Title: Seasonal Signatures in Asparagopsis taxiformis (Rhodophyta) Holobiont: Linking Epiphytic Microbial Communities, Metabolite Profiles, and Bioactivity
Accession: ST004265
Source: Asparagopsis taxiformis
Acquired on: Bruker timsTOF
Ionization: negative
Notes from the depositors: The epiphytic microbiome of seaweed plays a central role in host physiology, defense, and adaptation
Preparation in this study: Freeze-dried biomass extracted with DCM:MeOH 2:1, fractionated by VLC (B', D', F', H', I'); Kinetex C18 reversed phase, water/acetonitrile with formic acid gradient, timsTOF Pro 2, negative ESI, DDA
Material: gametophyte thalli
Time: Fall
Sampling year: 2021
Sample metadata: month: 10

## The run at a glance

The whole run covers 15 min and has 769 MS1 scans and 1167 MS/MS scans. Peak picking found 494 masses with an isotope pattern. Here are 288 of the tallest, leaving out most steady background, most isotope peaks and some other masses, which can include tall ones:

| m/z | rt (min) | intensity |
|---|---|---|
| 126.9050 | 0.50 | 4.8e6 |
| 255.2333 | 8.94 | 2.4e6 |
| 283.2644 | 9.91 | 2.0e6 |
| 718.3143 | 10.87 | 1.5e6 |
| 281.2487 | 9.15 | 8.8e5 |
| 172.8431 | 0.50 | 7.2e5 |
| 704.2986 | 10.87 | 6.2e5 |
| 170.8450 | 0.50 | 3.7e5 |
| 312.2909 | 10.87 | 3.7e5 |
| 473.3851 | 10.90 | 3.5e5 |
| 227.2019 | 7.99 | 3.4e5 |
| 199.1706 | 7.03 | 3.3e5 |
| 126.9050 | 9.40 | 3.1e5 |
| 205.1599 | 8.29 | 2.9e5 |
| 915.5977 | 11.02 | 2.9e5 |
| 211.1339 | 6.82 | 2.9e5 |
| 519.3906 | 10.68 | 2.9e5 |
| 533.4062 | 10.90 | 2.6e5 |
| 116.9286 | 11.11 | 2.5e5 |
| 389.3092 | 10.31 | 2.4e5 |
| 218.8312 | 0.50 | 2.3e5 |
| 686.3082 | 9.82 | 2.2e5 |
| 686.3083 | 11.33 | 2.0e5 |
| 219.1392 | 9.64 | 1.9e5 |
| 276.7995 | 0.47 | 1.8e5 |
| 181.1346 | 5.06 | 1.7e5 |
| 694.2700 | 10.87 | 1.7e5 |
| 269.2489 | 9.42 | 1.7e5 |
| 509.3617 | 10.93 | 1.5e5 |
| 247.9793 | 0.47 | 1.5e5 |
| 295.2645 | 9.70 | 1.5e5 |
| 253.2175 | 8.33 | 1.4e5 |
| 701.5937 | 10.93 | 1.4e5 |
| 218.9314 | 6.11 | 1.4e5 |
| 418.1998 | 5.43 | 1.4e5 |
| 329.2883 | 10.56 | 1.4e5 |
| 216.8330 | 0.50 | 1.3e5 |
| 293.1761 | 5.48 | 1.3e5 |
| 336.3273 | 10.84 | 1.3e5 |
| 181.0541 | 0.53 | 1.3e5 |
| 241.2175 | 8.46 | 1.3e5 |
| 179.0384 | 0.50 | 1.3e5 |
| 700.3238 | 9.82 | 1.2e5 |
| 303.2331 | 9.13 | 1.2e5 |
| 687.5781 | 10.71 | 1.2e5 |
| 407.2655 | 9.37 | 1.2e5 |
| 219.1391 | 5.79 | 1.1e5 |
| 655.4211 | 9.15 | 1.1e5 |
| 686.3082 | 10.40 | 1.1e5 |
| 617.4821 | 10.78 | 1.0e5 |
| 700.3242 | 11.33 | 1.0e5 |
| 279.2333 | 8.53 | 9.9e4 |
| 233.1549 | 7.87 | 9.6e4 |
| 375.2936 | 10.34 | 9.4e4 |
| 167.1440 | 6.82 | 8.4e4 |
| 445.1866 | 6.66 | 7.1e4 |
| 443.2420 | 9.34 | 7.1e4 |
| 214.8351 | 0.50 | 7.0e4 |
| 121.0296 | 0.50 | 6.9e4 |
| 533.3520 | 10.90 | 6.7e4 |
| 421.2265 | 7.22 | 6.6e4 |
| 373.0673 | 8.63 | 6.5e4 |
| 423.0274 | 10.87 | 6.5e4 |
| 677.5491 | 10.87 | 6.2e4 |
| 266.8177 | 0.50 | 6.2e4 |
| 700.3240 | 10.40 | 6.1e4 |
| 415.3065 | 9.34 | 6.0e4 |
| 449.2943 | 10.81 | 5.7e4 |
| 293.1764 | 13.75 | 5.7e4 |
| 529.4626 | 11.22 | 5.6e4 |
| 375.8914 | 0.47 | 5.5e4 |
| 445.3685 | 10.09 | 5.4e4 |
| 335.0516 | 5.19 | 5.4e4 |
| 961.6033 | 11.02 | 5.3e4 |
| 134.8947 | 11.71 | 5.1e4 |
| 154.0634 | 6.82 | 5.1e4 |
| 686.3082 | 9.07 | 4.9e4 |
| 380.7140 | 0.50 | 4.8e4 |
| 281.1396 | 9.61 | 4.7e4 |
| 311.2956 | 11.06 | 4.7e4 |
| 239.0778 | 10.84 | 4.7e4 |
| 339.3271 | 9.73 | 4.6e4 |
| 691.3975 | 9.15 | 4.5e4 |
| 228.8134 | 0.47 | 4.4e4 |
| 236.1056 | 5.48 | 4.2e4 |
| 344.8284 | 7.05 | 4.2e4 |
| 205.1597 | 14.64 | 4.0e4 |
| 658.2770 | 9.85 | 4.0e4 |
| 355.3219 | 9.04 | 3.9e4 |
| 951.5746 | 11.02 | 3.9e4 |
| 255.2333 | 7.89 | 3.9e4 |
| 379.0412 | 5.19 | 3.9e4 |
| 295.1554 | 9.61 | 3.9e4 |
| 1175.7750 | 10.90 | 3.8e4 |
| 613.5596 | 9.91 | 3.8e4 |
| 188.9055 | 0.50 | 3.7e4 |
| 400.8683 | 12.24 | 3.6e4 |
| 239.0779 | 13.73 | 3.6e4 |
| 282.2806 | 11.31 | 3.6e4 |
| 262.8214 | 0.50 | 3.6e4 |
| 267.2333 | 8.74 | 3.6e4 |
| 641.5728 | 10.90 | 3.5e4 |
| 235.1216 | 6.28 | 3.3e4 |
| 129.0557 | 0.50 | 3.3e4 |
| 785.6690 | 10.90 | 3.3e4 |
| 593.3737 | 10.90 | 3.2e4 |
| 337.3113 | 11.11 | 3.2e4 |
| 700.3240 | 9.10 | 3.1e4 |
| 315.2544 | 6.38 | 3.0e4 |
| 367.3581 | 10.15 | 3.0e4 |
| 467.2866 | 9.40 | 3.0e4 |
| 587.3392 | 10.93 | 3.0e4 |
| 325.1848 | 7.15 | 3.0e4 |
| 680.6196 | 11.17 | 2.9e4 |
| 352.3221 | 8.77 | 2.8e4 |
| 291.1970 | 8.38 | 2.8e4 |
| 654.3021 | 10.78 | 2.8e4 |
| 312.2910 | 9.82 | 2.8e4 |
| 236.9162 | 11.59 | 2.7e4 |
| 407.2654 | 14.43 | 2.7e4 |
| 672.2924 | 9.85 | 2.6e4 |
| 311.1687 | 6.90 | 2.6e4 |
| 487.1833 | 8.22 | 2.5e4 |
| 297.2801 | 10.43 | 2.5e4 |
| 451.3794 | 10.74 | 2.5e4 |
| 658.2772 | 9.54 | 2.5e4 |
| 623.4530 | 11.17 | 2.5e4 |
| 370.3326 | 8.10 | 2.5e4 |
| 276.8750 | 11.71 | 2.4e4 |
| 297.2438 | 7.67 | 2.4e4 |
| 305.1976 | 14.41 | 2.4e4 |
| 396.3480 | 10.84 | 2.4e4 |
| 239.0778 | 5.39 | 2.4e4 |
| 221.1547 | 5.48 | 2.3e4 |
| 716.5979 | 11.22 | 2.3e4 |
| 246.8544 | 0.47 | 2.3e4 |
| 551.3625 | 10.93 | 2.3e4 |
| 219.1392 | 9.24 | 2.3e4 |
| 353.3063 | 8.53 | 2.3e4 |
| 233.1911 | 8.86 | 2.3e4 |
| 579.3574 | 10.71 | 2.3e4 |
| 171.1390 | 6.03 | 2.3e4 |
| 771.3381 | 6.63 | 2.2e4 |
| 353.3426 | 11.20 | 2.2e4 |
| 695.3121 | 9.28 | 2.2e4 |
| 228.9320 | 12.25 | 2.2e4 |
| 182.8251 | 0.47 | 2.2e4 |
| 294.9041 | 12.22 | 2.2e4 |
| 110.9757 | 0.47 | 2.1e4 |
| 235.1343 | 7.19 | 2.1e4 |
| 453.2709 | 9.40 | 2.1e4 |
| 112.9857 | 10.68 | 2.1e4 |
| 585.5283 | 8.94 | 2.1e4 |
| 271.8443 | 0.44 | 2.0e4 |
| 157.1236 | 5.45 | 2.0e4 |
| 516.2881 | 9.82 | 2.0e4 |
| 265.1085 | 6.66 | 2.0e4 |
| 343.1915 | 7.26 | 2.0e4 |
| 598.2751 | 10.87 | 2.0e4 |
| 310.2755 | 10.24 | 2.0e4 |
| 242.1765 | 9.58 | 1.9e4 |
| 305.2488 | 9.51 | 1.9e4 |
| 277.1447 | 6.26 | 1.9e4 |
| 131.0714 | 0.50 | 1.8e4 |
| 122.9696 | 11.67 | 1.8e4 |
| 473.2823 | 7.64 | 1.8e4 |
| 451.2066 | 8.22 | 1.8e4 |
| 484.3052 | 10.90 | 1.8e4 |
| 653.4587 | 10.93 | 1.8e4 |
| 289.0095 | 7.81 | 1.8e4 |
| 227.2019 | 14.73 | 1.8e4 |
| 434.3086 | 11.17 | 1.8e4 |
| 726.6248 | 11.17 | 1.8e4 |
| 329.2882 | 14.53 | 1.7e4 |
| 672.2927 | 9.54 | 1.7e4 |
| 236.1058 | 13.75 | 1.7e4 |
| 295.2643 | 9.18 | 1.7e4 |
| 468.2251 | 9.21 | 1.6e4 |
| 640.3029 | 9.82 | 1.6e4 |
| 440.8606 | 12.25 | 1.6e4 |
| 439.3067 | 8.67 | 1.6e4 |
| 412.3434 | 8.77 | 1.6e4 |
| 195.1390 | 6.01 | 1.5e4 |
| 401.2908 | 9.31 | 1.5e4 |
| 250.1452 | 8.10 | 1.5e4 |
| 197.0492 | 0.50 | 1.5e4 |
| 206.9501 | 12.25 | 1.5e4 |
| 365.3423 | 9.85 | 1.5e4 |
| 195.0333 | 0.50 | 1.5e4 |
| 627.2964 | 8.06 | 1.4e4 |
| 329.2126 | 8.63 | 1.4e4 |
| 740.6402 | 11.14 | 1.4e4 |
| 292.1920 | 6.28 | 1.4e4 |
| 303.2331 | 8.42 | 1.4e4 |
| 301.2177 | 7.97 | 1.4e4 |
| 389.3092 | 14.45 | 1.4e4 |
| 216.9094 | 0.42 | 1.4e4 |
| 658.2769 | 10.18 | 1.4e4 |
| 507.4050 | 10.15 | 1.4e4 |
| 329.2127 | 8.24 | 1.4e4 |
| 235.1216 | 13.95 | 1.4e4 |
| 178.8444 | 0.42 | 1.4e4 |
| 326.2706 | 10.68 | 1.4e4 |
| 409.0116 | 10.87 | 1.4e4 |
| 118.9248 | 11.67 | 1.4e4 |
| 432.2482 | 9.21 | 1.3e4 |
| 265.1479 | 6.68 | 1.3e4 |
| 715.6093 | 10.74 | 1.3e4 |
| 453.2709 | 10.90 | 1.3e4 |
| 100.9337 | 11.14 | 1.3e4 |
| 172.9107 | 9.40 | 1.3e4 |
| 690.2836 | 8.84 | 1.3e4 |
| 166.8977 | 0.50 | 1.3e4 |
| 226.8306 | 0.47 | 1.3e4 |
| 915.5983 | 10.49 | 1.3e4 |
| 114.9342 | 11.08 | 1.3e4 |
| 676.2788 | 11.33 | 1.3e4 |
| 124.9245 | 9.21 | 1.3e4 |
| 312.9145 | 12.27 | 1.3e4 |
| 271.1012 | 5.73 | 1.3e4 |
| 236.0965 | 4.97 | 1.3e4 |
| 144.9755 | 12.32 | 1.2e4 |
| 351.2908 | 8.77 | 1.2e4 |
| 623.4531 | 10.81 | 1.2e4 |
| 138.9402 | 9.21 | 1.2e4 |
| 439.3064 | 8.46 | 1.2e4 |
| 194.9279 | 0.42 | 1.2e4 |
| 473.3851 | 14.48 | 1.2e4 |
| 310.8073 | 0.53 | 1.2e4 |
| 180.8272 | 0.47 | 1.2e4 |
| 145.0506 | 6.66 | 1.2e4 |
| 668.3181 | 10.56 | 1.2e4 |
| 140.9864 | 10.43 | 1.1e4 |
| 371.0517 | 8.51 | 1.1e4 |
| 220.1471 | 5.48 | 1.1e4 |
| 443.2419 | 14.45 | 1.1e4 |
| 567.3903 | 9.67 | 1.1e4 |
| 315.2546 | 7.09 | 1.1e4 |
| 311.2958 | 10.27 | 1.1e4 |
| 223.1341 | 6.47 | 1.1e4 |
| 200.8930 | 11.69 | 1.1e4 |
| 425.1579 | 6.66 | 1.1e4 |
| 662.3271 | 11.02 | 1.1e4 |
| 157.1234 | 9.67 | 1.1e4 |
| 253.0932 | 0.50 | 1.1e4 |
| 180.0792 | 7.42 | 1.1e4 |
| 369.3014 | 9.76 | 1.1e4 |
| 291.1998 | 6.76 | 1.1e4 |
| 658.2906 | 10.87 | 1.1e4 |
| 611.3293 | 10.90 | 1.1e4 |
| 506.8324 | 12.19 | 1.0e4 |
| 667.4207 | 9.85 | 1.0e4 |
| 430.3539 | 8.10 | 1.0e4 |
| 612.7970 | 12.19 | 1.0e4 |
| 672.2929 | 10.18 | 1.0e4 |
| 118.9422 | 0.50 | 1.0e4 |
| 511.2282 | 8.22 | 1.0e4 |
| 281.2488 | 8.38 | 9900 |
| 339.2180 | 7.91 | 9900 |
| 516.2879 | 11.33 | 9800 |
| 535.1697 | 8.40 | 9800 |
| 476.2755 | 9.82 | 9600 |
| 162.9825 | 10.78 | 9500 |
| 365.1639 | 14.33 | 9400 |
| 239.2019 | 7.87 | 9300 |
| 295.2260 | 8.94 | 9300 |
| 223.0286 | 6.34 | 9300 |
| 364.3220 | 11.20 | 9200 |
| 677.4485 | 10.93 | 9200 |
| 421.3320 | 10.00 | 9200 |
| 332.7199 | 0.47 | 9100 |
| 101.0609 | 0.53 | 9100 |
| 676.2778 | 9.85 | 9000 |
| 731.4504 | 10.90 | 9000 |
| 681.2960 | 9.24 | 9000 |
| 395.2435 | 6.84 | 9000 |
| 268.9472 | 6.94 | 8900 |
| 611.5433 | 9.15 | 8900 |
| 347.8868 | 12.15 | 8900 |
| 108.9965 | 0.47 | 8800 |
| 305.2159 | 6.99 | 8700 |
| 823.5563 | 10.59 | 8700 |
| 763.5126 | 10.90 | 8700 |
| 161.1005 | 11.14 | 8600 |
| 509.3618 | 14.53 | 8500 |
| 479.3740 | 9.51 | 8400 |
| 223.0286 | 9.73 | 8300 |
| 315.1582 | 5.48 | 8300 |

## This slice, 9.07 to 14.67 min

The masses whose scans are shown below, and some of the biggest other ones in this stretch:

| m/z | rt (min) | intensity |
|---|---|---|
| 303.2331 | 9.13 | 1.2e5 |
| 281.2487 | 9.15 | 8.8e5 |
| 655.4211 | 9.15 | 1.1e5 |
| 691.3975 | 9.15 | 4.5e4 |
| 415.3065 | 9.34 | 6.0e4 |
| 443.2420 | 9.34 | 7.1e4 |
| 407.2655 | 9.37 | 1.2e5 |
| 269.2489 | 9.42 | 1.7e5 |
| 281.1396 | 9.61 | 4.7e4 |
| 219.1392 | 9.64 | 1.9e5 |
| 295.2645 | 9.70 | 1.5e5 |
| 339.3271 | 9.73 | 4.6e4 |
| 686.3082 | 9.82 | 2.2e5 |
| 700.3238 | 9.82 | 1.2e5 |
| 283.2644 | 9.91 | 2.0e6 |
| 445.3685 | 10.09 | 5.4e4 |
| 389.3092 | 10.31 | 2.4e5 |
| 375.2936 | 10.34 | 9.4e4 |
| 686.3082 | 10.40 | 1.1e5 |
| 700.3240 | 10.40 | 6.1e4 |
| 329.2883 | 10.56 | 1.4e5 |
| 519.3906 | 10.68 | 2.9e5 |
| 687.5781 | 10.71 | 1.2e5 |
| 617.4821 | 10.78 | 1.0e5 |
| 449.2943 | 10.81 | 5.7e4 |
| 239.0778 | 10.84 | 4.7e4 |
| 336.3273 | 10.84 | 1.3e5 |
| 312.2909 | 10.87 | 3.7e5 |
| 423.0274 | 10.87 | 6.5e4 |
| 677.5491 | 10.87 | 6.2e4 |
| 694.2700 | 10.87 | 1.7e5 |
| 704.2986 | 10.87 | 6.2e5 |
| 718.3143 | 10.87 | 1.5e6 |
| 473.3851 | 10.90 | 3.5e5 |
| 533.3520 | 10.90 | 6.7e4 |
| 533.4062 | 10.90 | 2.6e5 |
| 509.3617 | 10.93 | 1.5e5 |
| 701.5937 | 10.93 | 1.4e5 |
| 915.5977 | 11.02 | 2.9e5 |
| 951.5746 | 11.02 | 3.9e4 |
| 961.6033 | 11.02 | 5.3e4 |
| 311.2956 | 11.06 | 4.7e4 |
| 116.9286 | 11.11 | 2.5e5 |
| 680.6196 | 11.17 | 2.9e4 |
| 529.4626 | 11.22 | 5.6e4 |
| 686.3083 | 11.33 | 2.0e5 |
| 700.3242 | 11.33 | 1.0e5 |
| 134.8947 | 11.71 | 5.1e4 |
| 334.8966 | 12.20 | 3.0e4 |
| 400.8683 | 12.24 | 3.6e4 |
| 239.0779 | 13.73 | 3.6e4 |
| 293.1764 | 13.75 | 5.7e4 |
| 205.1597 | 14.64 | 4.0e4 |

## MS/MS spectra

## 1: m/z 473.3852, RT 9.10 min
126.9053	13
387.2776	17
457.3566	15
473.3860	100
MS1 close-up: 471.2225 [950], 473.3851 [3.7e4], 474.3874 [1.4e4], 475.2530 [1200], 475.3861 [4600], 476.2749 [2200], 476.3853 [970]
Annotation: Best ion formula, uncertain: C27H53O6-. Another ion of the same compound would help confirm this.

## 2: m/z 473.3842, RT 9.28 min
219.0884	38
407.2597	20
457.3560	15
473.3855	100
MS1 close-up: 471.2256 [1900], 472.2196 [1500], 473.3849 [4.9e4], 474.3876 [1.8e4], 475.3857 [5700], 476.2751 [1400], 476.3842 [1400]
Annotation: Best ion formula, uncertain: C27H53O6-. Another ion of the same compound would help confirm this. (p = 0.74).
Assigned peaks:
- 219.0884 = C9H15O6-
- 473.3855 = C27H53O6- (precursor)

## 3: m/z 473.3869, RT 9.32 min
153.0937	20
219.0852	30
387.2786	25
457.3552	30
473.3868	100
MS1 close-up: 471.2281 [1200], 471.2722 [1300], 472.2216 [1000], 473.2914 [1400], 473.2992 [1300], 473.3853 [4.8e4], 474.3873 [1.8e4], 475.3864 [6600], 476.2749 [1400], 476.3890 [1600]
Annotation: Best ion formula, uncertain: C27H53O6-. Another ion of the same compound would help confirm this.

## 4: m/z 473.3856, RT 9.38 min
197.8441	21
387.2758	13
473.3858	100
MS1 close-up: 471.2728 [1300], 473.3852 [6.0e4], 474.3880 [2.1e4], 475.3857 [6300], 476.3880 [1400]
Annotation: Best ion formula, uncertain: C27H53O6-. Another ion of the same compound would help confirm this.

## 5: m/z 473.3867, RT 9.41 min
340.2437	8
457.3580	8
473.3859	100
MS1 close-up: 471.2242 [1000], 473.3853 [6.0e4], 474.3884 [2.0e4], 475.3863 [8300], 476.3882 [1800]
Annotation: Best ion formula, uncertain: C27H53O6-. Another ion of the same compound would help confirm this.

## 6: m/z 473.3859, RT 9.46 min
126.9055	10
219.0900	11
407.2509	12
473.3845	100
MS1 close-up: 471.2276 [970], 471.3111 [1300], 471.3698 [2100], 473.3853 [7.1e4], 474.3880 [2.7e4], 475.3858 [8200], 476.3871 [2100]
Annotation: Best ion formula, uncertain: C27H53O6-. Another ion of the same compound would help confirm this.

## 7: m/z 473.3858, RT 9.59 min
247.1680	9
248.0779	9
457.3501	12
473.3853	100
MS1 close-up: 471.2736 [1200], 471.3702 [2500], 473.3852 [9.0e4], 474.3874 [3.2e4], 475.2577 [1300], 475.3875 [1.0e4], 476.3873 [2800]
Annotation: Best ion formula, uncertain: C27H53O6-. Another ion of the same compound would help confirm this.

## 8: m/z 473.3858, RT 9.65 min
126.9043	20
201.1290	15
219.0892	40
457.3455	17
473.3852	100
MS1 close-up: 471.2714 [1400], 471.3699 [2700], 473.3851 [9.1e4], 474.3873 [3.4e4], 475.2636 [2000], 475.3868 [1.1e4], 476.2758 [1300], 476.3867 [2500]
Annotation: Best ion formula, uncertain: C27H53O6-. Another ion of the same compound would help confirm this.

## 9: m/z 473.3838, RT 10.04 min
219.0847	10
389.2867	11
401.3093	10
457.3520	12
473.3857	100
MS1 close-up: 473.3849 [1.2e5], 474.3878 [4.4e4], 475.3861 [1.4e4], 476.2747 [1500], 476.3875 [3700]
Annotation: Best ion formula, uncertain: C27H53O6-. Another ion of the same compound would help confirm this.

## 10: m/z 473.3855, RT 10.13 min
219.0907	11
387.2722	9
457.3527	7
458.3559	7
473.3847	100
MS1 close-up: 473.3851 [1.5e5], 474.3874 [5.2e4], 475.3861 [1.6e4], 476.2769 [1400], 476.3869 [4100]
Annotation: Best ion formula, uncertain: C27H53O6-. Another ion of the same compound would help confirm this.

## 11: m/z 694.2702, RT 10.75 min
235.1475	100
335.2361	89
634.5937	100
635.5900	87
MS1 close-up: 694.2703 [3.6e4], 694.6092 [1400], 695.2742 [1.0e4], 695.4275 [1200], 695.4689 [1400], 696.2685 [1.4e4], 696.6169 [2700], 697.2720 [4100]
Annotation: Best ion formula, uncertain: C26H49NO18P-. (p = 0.51).
Assigned peaks:
- 235.1475 = C11H24O3P-
- 335.2361 = C17H36O4P-

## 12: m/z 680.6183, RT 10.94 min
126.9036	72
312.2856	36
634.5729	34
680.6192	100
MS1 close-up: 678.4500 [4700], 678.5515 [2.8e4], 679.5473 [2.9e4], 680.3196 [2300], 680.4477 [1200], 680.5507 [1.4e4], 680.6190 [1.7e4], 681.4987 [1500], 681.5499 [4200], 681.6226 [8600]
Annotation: Best ion formula, uncertain: C42H82NO5-. This scan alone may not settle the call. The spectrum may be mixed.

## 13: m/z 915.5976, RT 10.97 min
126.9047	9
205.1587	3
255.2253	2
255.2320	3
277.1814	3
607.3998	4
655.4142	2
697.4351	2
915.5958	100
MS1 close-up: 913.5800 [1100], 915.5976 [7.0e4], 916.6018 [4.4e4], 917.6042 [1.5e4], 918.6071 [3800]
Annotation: Best ion formula, uncertain: C56H83O10-. This scan alone may not settle the call.

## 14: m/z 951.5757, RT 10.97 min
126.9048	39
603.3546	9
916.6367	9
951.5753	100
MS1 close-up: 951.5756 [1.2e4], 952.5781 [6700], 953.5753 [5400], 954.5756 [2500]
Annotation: Appears at about the same time as scan 13, and together they fit one molecule, C56H84O10, as [M-H]- there and [M+Cl]- here. That would make the ion C56H84ClO10-.

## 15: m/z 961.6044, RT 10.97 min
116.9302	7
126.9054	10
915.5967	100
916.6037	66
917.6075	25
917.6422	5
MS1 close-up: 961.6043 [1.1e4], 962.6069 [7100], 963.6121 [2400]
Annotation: Elutes with scan 13, and the two masses fit one molecule, C56H84O10, as [M-H]- there and [M+HCOO]- here. Without that clue: Best ion formula, uncertain: C50H90O15P-. (p = 0.59).
Assigned peaks:
- 915.5967 = C49H88O13P- (CH2O2 lost)
- 916.6037 = C49H89O13P-•

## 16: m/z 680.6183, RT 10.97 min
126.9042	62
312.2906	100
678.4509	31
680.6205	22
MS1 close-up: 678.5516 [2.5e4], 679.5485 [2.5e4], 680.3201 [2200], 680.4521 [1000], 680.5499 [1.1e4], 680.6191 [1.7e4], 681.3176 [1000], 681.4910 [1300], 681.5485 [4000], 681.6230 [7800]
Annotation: Best ion formula, uncertain: C42H82NO5-. This scan alone may not settle the call. (p = 0.73).
Assigned peaks:
- 312.2906 = C19H38NO2-
- 680.6205 = C42H82NO5- (precursor)

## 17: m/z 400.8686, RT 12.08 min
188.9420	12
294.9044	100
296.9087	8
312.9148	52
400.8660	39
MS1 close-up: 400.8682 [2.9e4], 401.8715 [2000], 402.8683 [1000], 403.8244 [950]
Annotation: Likely inorganic or metal-containing ion. (p = 0.80)

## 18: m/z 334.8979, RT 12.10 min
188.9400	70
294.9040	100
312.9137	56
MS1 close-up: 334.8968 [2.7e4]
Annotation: Likely inorganic or metal-containing ion. (p = 0.80)

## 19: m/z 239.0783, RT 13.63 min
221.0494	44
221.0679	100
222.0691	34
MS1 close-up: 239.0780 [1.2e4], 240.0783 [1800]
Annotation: Ion formula C8H15O8-; adduct and structure open. This scan alone may not settle the call.

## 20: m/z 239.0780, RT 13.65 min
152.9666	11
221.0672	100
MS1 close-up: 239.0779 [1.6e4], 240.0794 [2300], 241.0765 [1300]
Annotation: Likely formula C8H16O8 ([M-H]-, ion C8H15O8-). This scan alone may not settle the call. (p = 0.77).
Ranked candidates for C8H16O8 [M-H]-:
- 3,4,5,6,7,8-hexahydroxyoctanoic acid, O=C(O)CC(O)C(O)C(O)C(O)C(O)CO (0.05)
- cyclooctane-1,2,3,4,5,6,7,8-octol, OC1C(O)C(O)C(O)C(O)C(O)C(O)C1O (0.05)
- 2,4,5,6,7,8-hexahydroxyoctanoic acid, O=C(O)C(O)CC(O)C(O)C(O)C(O)CO (in silico) (0.03)
- not listed (0.87)
Assigned peaks:
- 221.0672 = C8H13O7- (H2O lost)

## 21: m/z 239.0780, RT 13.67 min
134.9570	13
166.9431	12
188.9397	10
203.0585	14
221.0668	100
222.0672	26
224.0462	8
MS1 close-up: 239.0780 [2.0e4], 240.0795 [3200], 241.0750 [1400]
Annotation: Likely formula C8H16O8 ([M-H]-, ion C8H15O8-). This scan alone may not settle the call. (p = 0.78).
Assigned peaks:
- 221.0668 = C8H13O7- (H2O lost)

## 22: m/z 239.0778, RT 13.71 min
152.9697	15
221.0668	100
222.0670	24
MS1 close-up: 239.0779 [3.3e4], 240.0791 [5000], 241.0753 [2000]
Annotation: Likely formula C8H16O8 ([M-H]-, ion C8H15O8-). This scan alone may not settle the call. (p = 0.78).
Assigned peaks:
- 221.0668 = C8H13O7- (H2O lost)

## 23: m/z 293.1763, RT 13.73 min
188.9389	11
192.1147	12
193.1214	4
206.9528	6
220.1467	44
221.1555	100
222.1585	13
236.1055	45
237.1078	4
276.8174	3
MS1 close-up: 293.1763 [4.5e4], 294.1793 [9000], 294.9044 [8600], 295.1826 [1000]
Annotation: [M-H]- of C17H26O4; a weak lead is CC(C)(C)C1=CC(O)(CCC(=O)O)C=C(C(C)(C)C)C1=O or something close to it. (p = 0.51).
Ranked candidates for C17H26O4 [M-H]-:
- CC(C)(C)C1=CC(O)(CCC(=O)O)C=C(C(C)(C)C)C1=O (0.34)
- 2-(3,5-ditert-butyl-4-hydroxyphenoxy)propanoic acid, CC(Oc1cc(C(C)(C)C)c(O)c(C(C)(C)C)c1)C(=O)O (0.10)
- not listed (0.56)
Assigned peaks:
- 192.1147 = C12H16O2-•
- 220.1467 = C14H20O2-•
- 221.1555 = C14H21O2- (C3H4O2 lost)
- 236.1055 = C13H16O4-•

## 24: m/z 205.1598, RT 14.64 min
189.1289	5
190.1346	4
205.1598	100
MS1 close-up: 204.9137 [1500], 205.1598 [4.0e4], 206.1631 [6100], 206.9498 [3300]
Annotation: Tentatively 2,4-di-tert-Butylphenol, CC(C)(C)c1ccc(O)c(C(C)(C)C)c1 (C14H22O, [M-H]-). (p = 0.54). Class: Benzene and substituted derivatives.
Ranked candidates for C14H22O [M-H]-:
- 2,4-di-tert-Butylphenol, CC(C)(C)c1ccc(O)c(C(C)(C)C)c1 (0.54)
- 2,6-Di-tert-butylphenol, CC(C)(C)c1cccc(C(C)(C)C)c1O (0.09)
- 2,5-Di-tert-butylphenol, CC(C)(C)c1ccc(C(C)(C)C)c(O)c1 (0.06)
- not listed (0.31)
Assigned peaks:
- 189.1289 = C13H17O- (CH4 lost)
- 205.1598 = C14H21O- (precursor)

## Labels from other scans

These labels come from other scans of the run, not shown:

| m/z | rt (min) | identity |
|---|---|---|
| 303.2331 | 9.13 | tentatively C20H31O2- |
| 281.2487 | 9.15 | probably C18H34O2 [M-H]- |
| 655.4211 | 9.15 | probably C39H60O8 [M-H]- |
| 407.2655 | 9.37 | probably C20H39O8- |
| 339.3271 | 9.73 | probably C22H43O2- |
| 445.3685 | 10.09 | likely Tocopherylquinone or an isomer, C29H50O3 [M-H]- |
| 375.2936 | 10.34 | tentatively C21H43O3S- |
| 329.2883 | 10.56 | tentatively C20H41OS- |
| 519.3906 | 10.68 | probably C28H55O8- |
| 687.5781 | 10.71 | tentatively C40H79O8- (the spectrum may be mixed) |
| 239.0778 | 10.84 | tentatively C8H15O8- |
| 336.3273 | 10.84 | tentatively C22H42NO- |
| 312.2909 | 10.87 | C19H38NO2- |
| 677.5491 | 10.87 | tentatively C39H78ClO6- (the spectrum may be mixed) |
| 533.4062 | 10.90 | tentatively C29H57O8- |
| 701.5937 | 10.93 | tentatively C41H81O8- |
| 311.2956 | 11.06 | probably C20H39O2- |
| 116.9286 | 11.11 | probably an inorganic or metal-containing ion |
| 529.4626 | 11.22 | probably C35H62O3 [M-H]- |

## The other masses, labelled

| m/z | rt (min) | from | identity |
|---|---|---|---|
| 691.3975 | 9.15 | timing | probably [M+Cl]- of the molecule that gives 655.4211 (C39H60O8) |
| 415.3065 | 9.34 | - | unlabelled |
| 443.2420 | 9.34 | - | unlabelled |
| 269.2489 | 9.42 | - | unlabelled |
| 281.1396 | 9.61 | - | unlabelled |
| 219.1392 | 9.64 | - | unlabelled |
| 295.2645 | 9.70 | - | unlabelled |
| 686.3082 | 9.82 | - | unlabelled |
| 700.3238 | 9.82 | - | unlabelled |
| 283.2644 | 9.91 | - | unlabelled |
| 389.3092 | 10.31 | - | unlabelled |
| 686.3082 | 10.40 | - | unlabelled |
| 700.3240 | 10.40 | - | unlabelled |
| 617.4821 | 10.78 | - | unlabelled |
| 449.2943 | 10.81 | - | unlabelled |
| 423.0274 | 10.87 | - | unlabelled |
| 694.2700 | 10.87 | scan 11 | tentatively C26H49NO18P- |
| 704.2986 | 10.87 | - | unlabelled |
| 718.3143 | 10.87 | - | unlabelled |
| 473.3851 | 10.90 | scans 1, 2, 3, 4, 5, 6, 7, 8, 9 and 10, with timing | probably [M-H]- of the molecule that gives 533.4062 (tentatively C27H54O6) |
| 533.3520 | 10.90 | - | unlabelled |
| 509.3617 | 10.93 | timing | probably [M+Cl]- of the molecule that gives 533.4062 (tentatively C27H54O6) |
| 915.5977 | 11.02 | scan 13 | tentatively C56H83O10-, which with 951.5746 fits [M-H]- of C56H84O10 |
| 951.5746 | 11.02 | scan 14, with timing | probably [M+Cl]- of the molecule that gives 915.5977 (tentatively C56H84O10) |
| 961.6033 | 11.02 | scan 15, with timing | tentatively C50H90O15P-, though it may just be [M+HCOO]- of the molecule that gives 915.5977 (tentatively C56H84O10) |
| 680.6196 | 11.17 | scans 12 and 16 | tentatively C42H82NO5- (the spectrum may be mixed) |
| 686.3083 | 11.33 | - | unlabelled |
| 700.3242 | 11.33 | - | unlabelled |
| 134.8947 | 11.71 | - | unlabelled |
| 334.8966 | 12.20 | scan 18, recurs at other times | probably an inorganic or metal-containing ion (perhaps background, or a peak's tail) |
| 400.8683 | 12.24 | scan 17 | probably an inorganic or metal-containing ion |
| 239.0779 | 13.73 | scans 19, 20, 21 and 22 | probably C8H16O8 [M-H]- |
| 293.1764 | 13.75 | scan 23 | tentatively CC(C)(C)C1=CC(O)(CCC(=O)O)C=C(C(C)(C)C)C1=O or an isomer, C17H26O4 [M-H]-, usually a lab contaminant |
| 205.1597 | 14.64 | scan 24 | tentatively 2,4-di-tert-Butylphenol, C14H22O [M-H]-, usually a lab contaminant |

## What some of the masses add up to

- At 9.15 min, 2 masses probably come from one molecule, C39H60O8: 655.4211 [M-H]- and 691.3975 [M+Cl]-.
- At 10.90 min, 3 masses probably come from one molecule, C27H54O6: 533.4062 [M+CH3COO]-, 473.3851 [M-H]- and 509.3617 [M+Cl]-.
- At 11.02 min, 2 masses probably come from one molecule, C56H84O10: 915.5977 [M-H]- and 951.5746 [M+Cl]-.